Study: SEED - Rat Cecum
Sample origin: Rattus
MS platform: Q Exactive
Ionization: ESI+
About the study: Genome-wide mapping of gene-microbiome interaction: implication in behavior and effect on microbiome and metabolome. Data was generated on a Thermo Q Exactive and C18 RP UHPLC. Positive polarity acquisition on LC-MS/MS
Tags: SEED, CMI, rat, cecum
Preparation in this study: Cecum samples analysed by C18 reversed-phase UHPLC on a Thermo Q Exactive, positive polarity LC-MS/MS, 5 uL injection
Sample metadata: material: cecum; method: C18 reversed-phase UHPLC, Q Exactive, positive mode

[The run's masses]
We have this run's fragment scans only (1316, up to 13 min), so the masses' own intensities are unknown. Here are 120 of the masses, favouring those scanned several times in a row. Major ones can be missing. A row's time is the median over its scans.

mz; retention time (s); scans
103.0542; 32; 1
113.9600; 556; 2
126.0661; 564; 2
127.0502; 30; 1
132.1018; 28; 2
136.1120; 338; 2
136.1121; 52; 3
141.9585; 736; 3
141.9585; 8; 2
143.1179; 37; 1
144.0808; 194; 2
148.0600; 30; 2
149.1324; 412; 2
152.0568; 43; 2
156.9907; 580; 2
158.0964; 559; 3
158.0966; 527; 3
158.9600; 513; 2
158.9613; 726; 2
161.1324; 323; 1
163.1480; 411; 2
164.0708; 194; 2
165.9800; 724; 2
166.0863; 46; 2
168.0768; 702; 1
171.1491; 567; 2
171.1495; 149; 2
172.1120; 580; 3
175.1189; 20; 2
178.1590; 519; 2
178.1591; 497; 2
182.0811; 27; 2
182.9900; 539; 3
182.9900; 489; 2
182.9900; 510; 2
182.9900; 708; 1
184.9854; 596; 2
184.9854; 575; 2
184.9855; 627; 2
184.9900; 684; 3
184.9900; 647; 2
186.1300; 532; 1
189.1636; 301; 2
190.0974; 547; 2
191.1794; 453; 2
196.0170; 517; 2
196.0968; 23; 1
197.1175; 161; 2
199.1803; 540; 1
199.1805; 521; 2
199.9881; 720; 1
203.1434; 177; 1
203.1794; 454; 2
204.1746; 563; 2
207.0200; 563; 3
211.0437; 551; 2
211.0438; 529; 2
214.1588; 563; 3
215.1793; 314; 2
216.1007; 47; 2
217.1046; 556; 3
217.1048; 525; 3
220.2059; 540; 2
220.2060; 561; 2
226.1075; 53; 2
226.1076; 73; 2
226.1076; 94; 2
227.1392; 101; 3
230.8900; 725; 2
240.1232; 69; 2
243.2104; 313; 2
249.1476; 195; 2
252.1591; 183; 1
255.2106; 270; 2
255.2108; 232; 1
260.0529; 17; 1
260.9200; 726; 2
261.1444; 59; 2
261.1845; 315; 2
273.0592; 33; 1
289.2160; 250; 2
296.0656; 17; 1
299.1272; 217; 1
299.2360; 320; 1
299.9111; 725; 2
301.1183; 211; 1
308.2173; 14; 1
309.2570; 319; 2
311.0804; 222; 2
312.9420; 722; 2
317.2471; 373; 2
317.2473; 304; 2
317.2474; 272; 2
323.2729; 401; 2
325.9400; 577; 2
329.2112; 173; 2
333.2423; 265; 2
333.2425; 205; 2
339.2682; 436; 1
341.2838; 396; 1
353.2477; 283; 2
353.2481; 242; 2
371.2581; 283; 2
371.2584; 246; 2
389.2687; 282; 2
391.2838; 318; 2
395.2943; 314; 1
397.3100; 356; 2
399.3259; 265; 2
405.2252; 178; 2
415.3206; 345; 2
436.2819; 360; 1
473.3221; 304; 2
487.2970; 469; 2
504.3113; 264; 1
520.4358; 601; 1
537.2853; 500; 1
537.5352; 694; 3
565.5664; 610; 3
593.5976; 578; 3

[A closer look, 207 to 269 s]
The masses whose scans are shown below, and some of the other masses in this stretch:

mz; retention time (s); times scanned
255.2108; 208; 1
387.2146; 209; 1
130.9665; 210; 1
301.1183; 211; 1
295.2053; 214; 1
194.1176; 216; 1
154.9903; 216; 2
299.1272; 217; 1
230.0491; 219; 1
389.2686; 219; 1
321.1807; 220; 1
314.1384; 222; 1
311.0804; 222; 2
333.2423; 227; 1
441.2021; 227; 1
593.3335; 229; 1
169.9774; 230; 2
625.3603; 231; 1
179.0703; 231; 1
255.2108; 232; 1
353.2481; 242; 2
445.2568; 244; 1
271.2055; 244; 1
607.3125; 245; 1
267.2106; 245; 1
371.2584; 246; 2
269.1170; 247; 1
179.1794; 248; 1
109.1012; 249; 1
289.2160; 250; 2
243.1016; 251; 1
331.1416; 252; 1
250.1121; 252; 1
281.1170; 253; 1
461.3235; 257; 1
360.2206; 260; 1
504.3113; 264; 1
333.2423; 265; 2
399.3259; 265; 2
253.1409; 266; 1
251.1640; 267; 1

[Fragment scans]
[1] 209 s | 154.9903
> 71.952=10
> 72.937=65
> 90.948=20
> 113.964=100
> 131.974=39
Likely inorganic or metal-containing ion. (p = 0.80)

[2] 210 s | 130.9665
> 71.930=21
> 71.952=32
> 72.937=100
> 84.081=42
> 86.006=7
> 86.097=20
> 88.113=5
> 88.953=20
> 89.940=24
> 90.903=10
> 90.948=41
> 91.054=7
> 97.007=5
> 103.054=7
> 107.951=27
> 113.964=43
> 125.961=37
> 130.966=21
Likely inorganic or metal-containing ion. (p = 0.80)

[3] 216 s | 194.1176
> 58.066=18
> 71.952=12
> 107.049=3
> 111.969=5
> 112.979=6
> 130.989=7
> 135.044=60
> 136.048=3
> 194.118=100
C11H16NO2+; most likely C11H16NO2 as [M]+. No structure assigned. (p = 0.81).
Annotated peaks: 58.066 C3H8N+ | 107.049 C7H7O+ loss of C4H9NO | 135.044 C8H7O2+ loss of C3H9N | 194.118 C11H16NO2+ (precursor)
Ranked candidates for C11H16NO2 [M]+: (4-carboxyphenyl)methyl-trimethylazanium, C[N+](C)(C)Cc1ccc(C(=O)O)cc1, p=0.48 | (3-carboxyphenyl)methyl-trimethylazanium, C[N+](C)(C)Cc1cccc(C(=O)O)c1, p=0.03 | none of these, p=0.49

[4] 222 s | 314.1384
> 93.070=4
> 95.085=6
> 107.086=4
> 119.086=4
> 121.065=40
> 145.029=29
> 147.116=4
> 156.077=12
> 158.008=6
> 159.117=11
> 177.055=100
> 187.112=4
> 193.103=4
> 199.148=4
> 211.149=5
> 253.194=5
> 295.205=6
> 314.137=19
Composition C18H20NO4+; not identified further. (p = 1.00).
Annotated peaks: 93.070 C7H9+ | 95.085 C7H11+ | 107.086 C8H11+ | 119.086 C9H11+ | 121.065 C8H9O+ | 145.029 C9H5O2+ | 147.116 C11H15+ | 159.117 C12H15+ | 177.055 C10H9O3+ | 187.112 C13H15O+ | 199.148 C15H19+ | 211.149 C16H19+ | 314.137 C18H20NO4+ (precursor)

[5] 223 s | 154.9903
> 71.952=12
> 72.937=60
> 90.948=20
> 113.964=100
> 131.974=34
Likely inorganic or metal-containing ion. (p = 0.80)

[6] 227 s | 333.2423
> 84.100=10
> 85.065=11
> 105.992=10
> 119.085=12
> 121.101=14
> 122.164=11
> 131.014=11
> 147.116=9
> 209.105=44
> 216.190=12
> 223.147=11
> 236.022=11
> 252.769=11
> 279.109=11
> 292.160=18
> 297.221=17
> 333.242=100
C21H33O3+; most likely C21H32O3 as [M+H]+. No structure assigned.

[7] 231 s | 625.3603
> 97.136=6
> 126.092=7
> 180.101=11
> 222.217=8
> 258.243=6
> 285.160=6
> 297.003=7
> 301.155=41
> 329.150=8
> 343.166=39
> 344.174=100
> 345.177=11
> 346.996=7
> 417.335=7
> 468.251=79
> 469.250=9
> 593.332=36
C34H49N4O7+; most likely C34H48N4O7 as [M+H]+. No structure assigned. (p = 0.96). Class: Tetrapyrroles and derivatives.
Annotated peaks: 126.092 C7H12NO+ | 180.101 C10H14NO2+ | 258.243 C15H32NO2+ | 285.160 C17H21N2O2+ | 301.155 C17H21N2O3+ | 329.150 C18H21N2O4+ | 343.166 C19H23N2O4+ | 344.174 C19H24N2O4+• | 417.335 C27H45O3+ | 593.332 C33H45N4O6+ loss of CH4O

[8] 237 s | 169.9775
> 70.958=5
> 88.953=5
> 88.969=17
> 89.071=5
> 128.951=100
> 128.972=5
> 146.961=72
Likely inorganic or metal-containing ion. (p = 0.80)

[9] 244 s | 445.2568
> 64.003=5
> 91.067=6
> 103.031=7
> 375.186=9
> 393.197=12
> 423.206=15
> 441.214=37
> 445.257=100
Best ion formula, uncertain: C24H38NaO6+. This scan alone may not settle the call.

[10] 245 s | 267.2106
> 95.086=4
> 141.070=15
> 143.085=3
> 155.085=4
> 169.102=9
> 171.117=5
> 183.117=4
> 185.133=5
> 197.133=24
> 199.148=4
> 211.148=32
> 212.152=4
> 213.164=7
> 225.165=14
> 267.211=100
Composition C20H27+; not identified further. (p = 1.00).
Annotated peaks: 95.086 C7H11+ | 141.070 C11H9+ | 143.085 C11H11+ | 155.085 C12H11+ | 171.117 C13H15+ loss of C7H12 | 183.117 C14H15+ loss of C6H12 | 185.133 C14H17+ loss of C6H10 | 197.133 C15H17+ loss of C5H10 | 199.148 C15H19+ loss of C5H8 | 211.148 C16H19+ loss of C4H8 | 213.164 C16H21+ loss of C4H6 | 225.165 C17H21+ loss of C3H6 | 267.211 C20H27+ (precursor)

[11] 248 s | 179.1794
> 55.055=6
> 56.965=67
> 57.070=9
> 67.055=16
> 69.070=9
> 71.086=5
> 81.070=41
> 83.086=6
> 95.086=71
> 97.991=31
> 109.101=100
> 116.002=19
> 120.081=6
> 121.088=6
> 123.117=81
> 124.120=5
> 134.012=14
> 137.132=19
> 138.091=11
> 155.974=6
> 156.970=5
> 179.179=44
Composition C13H23+; not identified further. (p = 0.94).
Annotated peaks: 55.055 C4H7+ | 57.070 C4H9+ | 67.055 C5H7+ | 69.070 C5H9+ | 71.086 C5H11+ | 81.070 C6H9+ loss of C7H14 | 83.086 C6H11+ loss of C7H12 | 95.086 C7H11+ loss of C6H12 | 109.101 C8H13+ loss of C5H10 | 123.117 C9H15+ loss of C4H8 | 137.132 C10H17+ loss of C3H6 | 179.179 C13H23+ (precursor)

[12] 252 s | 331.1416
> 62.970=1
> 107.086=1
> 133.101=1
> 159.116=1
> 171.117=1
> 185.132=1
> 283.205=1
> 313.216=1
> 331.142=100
Best ion formula, uncertain: C19H20N2NaO2+. (p = 0.62).
Annotated peaks: 107.086 C8H11+ | 133.101 C10H13+ | 159.116 C12H15+ | 171.117 C13H15+ | 185.132 C14H17+ | 331.142 C19H20N2NaO2+ (precursor)

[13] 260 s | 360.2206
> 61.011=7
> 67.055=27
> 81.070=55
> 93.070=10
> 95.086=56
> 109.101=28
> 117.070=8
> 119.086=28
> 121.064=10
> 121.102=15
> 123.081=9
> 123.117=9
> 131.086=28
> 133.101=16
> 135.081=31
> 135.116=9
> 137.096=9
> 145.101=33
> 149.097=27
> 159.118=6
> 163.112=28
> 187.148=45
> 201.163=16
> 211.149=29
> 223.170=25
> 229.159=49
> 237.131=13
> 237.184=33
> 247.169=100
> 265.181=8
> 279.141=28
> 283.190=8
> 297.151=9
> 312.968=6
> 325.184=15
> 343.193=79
Best ion formula, uncertain: C18H34NO4S+. (p = 0.76).
Annotated peaks: 61.011 C2H5S+ | 67.055 C5H7+ | 81.070 C6H9+ | 93.070 C7H9+ | 95.086 C7H11+ | 109.101 C8H13+ | 117.070 C9H9+ | 119.086 C9H11+ | 121.064 C8H9O+ | 121.102 C9H13+ | 123.081 C8H11O+ | 123.117 C9H15+ | 131.086 C10H11+ | 133.101 C10H13+ | 135.081 C9H11O+ | 135.116 C10H15+ | 137.096 C9H13O+ | 145.101 C11H13+ | 149.097 C10H13O+ | 163.112 C11H15O+ | 187.148 C14H19+ | 201.163 C15H21+ | 211.149 C16H19+ | 223.170 C14H23O2+ | 229.159 C16H21O+ | 237.184 C15H25O2+ | 247.169 C16H23O2+ | 279.141 C16H23O2S+ | 283.190 C16H27O4+ loss of C2H7NS | 297.151 C16H25O3S+ | 325.184 C18H29O3S+ loss of H2O + NH3 | 343.193 C18H31O4S+ loss of NH3

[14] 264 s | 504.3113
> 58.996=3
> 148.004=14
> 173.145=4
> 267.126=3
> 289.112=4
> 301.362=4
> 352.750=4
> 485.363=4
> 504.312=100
C27H47NNaO4S+; most likely C27H47NO4S as [M+Na]+. No structure assigned. This ion alone may not settle the call. (p = 0.91).
Annotated peaks: 148.004 C2H7NNaO3S+ | 289.112 C14H20NNaO2S+• | 504.312 C27H47NNaO4S+ (precursor)

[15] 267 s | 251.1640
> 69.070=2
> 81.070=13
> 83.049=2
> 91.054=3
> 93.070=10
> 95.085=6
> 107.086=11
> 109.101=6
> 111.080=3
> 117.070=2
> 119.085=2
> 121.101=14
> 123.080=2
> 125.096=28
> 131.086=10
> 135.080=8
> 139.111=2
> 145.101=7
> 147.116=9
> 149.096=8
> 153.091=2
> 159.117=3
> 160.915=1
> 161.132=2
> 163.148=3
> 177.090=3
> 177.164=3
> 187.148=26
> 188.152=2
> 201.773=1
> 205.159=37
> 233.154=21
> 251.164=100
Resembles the [M+H]+ spectrum of Damsin (C=C1C(=O)OC2C1CCC(C)C1CCC(=O)C12C, m/z 249.1485); the precursor differs by +H2. That gives C15H22O3 ([M+H]+). The scaffold is a hypothesis.
Annotated peaks: 69.070 C5H9+ | 81.070 C6H9+ | 91.054 C7H7+ | 93.070 C7H9+ | 95.085 C7H11+ | 107.086 C8H11+ | 109.101 C8H13+ | 111.080 C7H11O+ | 117.070 C9H9+ | 119.085 C9H11+ | 121.101 C9H13+ | 123.080 C8H11O+ | 125.096 C8H13O+ | 131.086 C10H11+ | 135.080 C9H11O+ | 139.111 C9H15O+ | 145.101 C11H13+ | 147.116 C11H15+ | 149.096 C10H13O+ | 159.117 C12H15+ loss of C3H8O3 | 161.132 C12H17+ loss of C3H6O3 | 163.148 C12H19+ loss of C3H4O3 | 177.090 C11H13O2+ loss of C4H10O | 177.164 C13H21+ loss of C2H2O3 | 187.148 C14H19+ loss of CH2O2 + H2O | 205.159 C14H21O+ loss of CH2O2 | 233.154 C15H21O2+ loss of H2O | 251.164 C15H23O3+ (precursor)

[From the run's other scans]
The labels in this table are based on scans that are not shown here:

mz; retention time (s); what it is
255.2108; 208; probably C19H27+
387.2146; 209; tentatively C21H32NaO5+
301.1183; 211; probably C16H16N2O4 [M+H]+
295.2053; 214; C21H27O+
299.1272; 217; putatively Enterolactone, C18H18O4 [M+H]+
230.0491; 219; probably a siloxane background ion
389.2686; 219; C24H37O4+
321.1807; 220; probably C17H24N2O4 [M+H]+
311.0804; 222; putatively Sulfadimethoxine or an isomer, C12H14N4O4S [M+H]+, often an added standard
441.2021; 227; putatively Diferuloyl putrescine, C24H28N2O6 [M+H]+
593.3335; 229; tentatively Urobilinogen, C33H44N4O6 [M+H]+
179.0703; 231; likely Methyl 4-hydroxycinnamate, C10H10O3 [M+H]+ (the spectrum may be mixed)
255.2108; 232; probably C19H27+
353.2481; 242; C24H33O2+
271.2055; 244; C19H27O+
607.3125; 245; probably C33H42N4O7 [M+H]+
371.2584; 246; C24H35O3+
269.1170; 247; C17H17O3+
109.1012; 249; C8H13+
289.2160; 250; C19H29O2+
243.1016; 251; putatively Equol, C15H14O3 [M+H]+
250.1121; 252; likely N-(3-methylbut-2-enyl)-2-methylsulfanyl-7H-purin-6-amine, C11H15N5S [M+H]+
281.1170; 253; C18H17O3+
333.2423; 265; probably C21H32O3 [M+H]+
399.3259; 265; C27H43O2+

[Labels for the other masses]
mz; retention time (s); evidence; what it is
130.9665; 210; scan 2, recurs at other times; probably an inorganic or metal-containing ion (perhaps background, or a peak's tail)
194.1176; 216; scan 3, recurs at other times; probably C11H16NO2 [M]+ (perhaps background, or a peak's tail)
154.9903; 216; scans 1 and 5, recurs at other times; probably an inorganic or metal-containing ion (perhaps background, or a peak's tail)
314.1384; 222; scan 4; C18H20NO4+
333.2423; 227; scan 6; probably C21H32O3 [M+H]+
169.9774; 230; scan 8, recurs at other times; probably an inorganic or metal-containing ion (perhaps background, or a peak's tail)
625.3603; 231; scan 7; probably C34H48N4O7 [M+H]+
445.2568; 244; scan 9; tentatively C24H38NaO6+
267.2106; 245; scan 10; C20H27+
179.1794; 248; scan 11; C13H23+
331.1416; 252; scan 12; tentatively C19H20N2NaO2+
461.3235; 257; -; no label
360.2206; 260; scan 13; tentatively C18H34NO4S+
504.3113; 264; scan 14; probably C27H47NO4S [M+Na]+
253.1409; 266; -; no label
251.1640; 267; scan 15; probably C15H22O3 [M+H]+